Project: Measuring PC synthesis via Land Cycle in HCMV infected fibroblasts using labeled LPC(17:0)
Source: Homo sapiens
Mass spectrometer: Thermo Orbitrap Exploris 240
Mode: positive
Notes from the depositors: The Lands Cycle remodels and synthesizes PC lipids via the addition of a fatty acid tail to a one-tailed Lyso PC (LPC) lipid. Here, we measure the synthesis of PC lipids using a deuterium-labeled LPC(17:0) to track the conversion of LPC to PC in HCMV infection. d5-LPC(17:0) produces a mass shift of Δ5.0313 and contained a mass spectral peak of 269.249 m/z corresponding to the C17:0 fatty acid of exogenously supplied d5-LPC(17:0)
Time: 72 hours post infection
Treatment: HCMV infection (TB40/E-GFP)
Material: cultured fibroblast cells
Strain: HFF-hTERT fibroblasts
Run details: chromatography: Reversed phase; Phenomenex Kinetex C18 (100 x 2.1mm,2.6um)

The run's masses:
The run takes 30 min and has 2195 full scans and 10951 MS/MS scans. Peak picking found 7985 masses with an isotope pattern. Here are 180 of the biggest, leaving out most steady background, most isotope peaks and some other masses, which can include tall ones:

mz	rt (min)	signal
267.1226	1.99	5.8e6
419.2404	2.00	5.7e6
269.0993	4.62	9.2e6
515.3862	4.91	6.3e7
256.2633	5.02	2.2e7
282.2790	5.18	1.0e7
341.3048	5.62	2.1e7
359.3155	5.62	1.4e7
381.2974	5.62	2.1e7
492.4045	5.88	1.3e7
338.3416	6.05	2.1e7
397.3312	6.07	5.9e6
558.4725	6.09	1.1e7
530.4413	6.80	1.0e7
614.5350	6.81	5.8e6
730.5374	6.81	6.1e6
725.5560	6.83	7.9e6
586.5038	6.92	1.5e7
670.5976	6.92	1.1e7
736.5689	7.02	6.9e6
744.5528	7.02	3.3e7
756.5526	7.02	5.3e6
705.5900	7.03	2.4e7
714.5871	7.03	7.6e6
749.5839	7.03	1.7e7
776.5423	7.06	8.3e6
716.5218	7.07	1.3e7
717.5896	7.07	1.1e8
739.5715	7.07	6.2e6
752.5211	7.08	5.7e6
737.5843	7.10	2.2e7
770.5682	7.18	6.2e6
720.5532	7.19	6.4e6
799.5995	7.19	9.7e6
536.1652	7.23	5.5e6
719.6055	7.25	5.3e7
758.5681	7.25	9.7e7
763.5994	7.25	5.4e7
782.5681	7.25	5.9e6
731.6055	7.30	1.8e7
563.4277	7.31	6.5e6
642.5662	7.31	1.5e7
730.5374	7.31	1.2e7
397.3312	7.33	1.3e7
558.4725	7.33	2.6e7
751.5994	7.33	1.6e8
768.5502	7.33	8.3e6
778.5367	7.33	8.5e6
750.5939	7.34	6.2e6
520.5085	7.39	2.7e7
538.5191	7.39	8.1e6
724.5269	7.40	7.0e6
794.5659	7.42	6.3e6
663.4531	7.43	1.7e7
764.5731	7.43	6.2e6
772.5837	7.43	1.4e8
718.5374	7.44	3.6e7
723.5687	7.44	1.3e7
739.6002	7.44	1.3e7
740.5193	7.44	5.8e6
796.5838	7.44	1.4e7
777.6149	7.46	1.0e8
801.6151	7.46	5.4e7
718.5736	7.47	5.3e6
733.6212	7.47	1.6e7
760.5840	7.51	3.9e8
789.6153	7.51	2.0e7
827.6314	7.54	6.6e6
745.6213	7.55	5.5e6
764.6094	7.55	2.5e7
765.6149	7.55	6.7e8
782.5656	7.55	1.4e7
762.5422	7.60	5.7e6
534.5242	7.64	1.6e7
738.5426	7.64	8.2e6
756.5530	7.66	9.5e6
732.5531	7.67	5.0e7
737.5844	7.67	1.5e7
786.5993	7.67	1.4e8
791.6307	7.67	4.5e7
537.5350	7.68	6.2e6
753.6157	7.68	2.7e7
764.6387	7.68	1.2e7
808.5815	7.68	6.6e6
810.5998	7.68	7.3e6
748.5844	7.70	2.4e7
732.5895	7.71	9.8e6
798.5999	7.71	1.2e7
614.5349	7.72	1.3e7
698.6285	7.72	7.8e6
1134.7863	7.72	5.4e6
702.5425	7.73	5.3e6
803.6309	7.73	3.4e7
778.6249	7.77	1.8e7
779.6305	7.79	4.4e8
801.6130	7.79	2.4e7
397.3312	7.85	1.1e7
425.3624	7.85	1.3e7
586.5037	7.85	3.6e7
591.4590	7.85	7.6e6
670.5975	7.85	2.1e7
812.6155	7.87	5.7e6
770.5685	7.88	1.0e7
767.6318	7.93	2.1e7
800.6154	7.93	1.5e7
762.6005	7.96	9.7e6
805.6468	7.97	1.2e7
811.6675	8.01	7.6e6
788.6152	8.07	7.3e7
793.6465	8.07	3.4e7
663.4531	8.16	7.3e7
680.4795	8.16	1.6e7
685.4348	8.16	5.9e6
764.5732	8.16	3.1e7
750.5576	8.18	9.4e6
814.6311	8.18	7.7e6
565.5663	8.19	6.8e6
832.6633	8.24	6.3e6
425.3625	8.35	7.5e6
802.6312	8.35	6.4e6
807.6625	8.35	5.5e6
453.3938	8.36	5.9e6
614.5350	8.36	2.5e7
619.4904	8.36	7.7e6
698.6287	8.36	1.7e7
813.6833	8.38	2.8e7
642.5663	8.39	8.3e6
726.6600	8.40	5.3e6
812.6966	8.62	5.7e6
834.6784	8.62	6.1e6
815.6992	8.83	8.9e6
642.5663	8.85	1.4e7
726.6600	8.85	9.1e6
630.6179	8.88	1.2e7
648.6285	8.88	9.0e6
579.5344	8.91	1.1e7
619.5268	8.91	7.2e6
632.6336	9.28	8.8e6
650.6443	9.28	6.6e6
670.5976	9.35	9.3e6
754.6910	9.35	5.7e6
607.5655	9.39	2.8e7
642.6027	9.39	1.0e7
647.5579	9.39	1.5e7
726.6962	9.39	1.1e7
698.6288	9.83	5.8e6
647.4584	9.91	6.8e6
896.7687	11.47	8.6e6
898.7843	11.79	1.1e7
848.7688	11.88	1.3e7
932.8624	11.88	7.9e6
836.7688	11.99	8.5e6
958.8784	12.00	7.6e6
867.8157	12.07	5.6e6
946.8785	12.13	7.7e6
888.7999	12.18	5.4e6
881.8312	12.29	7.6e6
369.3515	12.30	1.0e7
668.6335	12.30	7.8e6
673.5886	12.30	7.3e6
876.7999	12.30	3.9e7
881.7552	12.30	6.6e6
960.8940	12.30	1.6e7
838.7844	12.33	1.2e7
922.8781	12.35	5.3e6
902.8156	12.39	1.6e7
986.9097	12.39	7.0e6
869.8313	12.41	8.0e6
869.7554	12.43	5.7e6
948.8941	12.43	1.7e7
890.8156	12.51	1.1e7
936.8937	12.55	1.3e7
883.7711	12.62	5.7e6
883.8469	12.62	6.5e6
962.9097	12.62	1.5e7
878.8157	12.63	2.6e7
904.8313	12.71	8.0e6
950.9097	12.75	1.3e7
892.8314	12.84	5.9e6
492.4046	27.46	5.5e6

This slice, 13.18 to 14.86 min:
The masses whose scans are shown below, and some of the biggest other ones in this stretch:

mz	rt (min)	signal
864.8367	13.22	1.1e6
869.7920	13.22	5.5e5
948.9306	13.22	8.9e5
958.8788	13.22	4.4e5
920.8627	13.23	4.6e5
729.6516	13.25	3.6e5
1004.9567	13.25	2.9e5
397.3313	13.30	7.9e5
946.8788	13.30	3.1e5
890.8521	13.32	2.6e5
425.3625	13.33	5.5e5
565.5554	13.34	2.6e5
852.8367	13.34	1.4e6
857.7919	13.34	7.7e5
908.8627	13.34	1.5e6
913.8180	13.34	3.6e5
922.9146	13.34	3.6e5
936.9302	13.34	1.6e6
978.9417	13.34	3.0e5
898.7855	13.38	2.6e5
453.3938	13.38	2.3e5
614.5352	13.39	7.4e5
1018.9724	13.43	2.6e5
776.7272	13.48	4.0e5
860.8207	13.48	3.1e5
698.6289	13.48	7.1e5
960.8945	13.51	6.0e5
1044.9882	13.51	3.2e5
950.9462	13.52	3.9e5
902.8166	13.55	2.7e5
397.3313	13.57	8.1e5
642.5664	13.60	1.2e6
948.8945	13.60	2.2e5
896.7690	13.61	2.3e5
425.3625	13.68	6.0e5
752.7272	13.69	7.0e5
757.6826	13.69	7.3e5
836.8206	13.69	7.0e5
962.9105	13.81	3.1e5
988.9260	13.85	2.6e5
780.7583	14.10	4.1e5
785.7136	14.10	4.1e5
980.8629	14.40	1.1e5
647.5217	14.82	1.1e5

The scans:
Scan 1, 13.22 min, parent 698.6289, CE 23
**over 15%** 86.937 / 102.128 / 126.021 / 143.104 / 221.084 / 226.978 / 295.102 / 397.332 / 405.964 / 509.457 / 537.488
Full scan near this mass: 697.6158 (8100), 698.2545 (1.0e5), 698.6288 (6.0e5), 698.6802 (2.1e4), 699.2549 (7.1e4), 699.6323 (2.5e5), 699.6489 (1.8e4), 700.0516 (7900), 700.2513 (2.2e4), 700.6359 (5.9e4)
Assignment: The ion is C42H84NO6+. Likely class: Glycerolipids.
Peak assignments:
- 397.332: C24H45O4+
- 509.457: C32H61O4+
- 537.488: C34H65O4+

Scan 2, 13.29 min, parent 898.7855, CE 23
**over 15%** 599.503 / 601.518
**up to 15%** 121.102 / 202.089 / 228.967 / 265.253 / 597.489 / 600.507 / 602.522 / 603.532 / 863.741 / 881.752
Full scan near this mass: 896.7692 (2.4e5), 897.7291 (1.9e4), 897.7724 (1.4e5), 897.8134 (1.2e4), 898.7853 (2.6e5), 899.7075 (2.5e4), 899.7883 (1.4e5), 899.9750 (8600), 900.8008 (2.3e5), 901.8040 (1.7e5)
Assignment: Lipid: TG 54:5 (C57H100O6, [M+NH4]+). Only the total of carbons and double bonds is known.
Peak assignments:
- 599.503: C39H67O4+
- 601.518: C39H69O4+

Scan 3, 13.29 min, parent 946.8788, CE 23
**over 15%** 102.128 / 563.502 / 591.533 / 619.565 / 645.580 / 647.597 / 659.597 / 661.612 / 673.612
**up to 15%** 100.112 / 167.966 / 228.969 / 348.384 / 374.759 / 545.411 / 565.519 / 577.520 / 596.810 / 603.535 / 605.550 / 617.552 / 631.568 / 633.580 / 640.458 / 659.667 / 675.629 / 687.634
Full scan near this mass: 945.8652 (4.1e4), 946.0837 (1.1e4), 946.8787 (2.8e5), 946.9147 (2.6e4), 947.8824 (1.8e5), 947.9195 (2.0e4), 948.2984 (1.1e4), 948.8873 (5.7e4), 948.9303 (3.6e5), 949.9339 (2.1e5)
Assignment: The ion is C60H116NO6+. Likely class: Glycerolipids.
Peak assignments:
- 563.502: C36H67O4+
- 565.519: C36H69O4+
- 577.520: C37H69O4+
- 591.533: C38H71O4+
- 603.535: C39H71O4+
- 605.550: C39H73O4+
- 617.552: C40H73O4+
- 619.565: C40H75O4+
- 631.568: C41H75O4+
- 633.580: C41H77O4+
- 645.580: C42H77O4+
- 647.597: C42H79O4+
- 659.597: C43H79O4+
- 661.612: C43H81O4+
- 673.612: C44H81O4+
- 675.629: C44H83O4+

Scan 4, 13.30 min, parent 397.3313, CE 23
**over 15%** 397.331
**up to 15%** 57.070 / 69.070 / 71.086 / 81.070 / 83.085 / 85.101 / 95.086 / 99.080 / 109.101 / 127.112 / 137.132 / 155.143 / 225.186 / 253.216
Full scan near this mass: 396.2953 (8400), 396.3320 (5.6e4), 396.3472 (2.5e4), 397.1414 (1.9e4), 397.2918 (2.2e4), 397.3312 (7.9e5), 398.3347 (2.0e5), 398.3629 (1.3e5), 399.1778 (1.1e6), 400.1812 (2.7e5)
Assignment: The ion is C24H45O4+. Likely class: Fatty Acyls.
Peak assignments:
- 57.070: C4H9+
- 69.070: C5H9+
- 71.086: C5H11+
- 81.070: C6H9+
- 83.085: C6H11+
- 85.101: C6H13+
- 95.086: C7H11+
- 99.080: C6H11O+
- 109.101: C8H13+
- 127.112: C8H15O+
- 137.132: C10H17+
- 155.143: C10H19O+
- 225.186: C14H25O2+
- 253.216: C16H29O2+
- 397.331: C24H45O4+ precursor

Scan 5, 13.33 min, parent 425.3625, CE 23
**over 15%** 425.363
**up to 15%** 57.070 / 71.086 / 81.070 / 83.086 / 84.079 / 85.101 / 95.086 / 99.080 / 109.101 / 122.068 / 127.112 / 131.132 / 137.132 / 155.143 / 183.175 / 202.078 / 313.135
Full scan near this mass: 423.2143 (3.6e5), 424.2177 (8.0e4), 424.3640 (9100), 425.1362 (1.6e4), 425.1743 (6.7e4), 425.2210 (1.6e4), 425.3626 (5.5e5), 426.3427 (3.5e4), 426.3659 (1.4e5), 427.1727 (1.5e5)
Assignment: The ion is C26H49O4+. Possibly formed in the source.
Peak assignments:
- 57.070: C4H9+
- 71.086: C5H11+
- 81.070: C6H9+
- 83.086: C6H11+
- 85.101: C6H13+
- 95.086: C7H11+
- 99.080: C6H11O+
- 109.101: C8H13+
- 127.112: C8H15O+
- 137.132: C10H17+
- 155.143: C10H19O+
- 183.175: C12H23O+
- 425.363: C26H49O4+ precursor

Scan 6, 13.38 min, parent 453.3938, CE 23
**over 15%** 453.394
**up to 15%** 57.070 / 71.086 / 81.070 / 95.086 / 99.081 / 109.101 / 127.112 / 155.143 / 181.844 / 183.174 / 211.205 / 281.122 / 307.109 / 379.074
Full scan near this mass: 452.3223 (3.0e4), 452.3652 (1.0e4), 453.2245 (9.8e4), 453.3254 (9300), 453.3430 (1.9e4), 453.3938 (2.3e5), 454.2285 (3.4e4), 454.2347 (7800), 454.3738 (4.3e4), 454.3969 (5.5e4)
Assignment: The ion is C28H53O4+. Possibly formed in the source.
Peak assignments:
- 57.070: C4H9+
- 71.086: C5H11+
- 81.070: C6H9+
- 95.086: C7H11+
- 99.081: C6H11O+
- 109.101: C8H13+
- 127.112: C8H15O+
- 155.143: C10H19O+
- 183.174: C12H23O+
- 211.205: C14H27O+
- 453.394: C28H53O4+ precursor

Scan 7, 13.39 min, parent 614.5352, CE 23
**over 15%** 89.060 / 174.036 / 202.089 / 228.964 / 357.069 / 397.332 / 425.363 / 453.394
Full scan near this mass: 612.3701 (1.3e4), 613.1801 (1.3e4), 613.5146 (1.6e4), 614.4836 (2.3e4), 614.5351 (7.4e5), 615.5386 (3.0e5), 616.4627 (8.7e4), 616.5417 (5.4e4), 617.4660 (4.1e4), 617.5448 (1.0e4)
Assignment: Best ion formula, uncertain: C36H72NO6+.
Peak assignments:
- 397.332: C24H45O4+
- 425.363: C26H49O4+
- 453.394: C28H53O4+

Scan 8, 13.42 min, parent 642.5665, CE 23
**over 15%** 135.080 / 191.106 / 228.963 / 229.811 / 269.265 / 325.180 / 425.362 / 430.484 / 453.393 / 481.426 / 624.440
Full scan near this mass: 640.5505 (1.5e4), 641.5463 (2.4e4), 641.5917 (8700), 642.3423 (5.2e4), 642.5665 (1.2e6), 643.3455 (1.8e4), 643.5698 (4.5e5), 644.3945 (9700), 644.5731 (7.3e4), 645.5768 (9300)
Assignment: Best ion formula, uncertain: C38H76NO6+.
Peak assignments:
- 135.080: C9H11O+
- 191.106: C12H15O2+
- 425.362: C26H49O4+
- 453.393: C28H53O4+
- 481.426: C30H57O4+

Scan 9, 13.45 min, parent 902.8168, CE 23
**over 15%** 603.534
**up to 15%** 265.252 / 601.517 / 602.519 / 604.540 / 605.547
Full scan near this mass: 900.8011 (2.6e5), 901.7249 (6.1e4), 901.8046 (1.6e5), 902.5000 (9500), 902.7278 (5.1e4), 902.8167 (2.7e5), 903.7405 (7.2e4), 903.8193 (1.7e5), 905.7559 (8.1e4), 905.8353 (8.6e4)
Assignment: [M+NH4]+ of TG 54:3, C57H104O6 (rule-based lipid annotation).
Peak assignments:
- 265.252: C18H33O+
- 601.517: C39H69O4+
- 603.534: C39H71O4+

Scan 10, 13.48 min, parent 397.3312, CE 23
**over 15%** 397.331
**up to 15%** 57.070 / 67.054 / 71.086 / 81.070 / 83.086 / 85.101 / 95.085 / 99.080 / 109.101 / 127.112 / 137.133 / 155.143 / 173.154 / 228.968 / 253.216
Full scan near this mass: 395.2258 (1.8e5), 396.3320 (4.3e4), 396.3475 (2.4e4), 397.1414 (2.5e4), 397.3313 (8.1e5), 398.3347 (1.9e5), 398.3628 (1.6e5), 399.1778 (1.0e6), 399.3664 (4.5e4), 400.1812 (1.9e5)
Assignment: The ion is C24H45O4+. Likely class: Fatty Acyls. Possibly formed in the source.
Peak assignments:
- 57.070: C4H9+
- 67.054: C5H7+
- 71.086: C5H11+
- 81.070: C6H9+
- 83.086: C6H11+
- 85.101: C6H13+
- 95.085: C7H11+
- 99.080: C6H11O+
- 109.101: C8H13+
- 127.112: C8H15O+
- 137.133: C10H17+
- 155.143: C10H19O+
- 173.154: C10H21O2+
- 253.216: C16H29O2+
- 397.331: C24H45O4+ precursor

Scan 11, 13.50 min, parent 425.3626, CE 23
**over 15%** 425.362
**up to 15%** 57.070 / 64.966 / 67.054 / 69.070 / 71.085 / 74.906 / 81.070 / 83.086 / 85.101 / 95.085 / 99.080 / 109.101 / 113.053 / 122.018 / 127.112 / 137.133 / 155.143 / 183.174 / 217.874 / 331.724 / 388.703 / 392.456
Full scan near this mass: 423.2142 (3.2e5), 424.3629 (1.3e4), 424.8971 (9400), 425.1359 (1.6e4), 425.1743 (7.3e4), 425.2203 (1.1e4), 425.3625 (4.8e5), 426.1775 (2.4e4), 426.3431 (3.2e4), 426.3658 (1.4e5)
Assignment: The ion is C26H49O4+. Possibly formed in the source.
Peak assignments:
- 57.070: C4H9+
- 67.054: C5H7+
- 69.070: C5H9+
- 71.085: C5H11+
- 81.070: C6H9+
- 83.086: C6H11+
- 85.101: C6H13+
- 95.085: C7H11+
- 99.080: C6H11O+
- 109.101: C8H13+
- 127.112: C8H15O+
- 137.133: C10H17+
- 155.143: C10H19O+
- 183.174: C12H23O+
- 425.362: C26H49O4+ precursor

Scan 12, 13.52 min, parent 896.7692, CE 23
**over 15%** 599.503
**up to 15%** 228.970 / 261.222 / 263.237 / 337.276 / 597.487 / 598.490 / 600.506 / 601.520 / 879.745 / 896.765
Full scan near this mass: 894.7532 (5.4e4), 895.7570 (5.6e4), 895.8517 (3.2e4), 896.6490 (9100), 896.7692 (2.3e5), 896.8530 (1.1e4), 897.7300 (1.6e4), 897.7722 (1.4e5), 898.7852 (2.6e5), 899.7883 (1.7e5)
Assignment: Level 3: TG 54:6 | C57H98O6 | [M+NH4]+.
Peak assignments:
- 263.237: C18H31O+
- 597.487: C39H65O4+
- 599.503: C39H67O4+
- 601.520: C39H69O4+
- 879.745: C57H99O6+
- 896.765: C57H102NO6+ precursor

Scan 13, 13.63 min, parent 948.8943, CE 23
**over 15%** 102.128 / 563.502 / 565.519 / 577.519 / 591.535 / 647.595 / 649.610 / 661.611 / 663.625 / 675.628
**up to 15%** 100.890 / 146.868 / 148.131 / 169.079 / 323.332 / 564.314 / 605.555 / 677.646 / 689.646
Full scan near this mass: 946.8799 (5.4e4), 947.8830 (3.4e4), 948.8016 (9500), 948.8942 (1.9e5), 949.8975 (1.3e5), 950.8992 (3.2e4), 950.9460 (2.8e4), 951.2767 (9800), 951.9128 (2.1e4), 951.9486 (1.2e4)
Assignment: The ion is C60H118NO6+. Likely class: Glycerolipids.
Peak assignments:
- 323.332: C22H43O+
- 563.502: C36H67O4+
- 565.519: C36H69O4+
- 577.519: C37H69O4+
- 591.535: C38H71O4+
- 661.611: C43H81O4+
- 675.628: C44H83O4+
- 677.646: C44H85O4+
- 689.646: C45H85O4+

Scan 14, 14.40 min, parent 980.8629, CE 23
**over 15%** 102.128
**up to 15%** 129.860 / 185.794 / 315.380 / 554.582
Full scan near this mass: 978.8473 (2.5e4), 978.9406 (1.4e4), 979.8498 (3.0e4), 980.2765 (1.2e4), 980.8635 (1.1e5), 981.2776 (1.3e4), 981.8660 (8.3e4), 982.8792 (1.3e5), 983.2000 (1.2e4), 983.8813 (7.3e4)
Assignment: The ion is C63H114NO6+.

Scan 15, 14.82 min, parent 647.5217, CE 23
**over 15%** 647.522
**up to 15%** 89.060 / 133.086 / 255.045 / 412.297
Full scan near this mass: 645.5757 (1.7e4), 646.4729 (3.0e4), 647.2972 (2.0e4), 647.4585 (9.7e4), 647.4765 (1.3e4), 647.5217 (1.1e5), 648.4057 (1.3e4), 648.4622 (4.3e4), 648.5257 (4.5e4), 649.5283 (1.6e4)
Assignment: Best ion formula, uncertain: C38H72NaO6+.

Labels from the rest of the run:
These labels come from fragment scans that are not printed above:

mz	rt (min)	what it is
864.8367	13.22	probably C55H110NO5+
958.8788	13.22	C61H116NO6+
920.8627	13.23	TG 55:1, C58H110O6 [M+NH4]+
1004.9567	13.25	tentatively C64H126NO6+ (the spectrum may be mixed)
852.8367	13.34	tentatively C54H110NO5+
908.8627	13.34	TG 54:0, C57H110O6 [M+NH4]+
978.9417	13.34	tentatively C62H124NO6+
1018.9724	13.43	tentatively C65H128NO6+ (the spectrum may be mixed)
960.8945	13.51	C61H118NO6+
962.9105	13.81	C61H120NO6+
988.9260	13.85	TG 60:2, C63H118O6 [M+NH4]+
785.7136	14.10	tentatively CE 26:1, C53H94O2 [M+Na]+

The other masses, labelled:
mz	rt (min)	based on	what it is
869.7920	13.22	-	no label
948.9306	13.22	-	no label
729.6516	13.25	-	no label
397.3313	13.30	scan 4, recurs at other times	C24H45O4+ (perhaps background, or a peak's tail)
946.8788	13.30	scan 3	C60H116NO6+
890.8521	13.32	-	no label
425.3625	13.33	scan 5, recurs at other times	C26H49O4+ (perhaps background, or a peak's tail)
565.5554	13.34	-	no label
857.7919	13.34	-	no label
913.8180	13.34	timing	probably [M+Na]+ of the molecule that gives 908.8627 (TG 54:0)
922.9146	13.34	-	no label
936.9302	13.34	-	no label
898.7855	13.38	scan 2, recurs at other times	TG 54:5, C57H100O6 [M+NH4]+ (perhaps background, or a peak's tail)
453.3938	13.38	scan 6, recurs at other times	C28H53O4+ (perhaps background, or a peak's tail)
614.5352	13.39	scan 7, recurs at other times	tentatively C36H72NO6+ (perhaps background, or a peak's tail)
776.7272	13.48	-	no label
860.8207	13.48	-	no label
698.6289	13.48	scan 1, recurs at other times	C42H84NO6+ (perhaps background, or a peak's tail)
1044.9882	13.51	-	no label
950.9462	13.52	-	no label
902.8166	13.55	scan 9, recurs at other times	TG 54:3, C57H104O6 [M+NH4]+ (perhaps background, or a peak's tail)
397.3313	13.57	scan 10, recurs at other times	C24H45O4+ (perhaps background, or a peak's tail)
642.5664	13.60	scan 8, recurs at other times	tentatively C38H76NO6+ (perhaps background, or a peak's tail)
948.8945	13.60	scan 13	C60H118NO6+
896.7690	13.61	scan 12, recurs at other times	TG 54:6, C57H98O6 [M+NH4]+ (perhaps background, or a peak's tail)
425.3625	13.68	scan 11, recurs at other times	C26H49O4+ (perhaps background, or a peak's tail)
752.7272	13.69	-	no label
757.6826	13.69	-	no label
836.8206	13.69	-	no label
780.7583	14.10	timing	probably [M+NH4]+ of the molecule that gives 785.7136 (tentatively CE 26:1)
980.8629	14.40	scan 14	C63H114NO6+
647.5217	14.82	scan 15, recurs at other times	tentatively C38H72NaO6+ (perhaps background, or a peak's tail)

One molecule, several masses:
- At 13.34 min, 2 masses probably come from one molecule, TG 54:0 (C57H110O6): 908.8627 [M+NH4]+ and 913.8180 [M+Na]+.
- At 14.10 min, 2 masses probably come from one molecule, tentatively CE 26:1 (C53H94O2): 785.7136 [M+Na]+ and 780.7583 [M+NH4]+.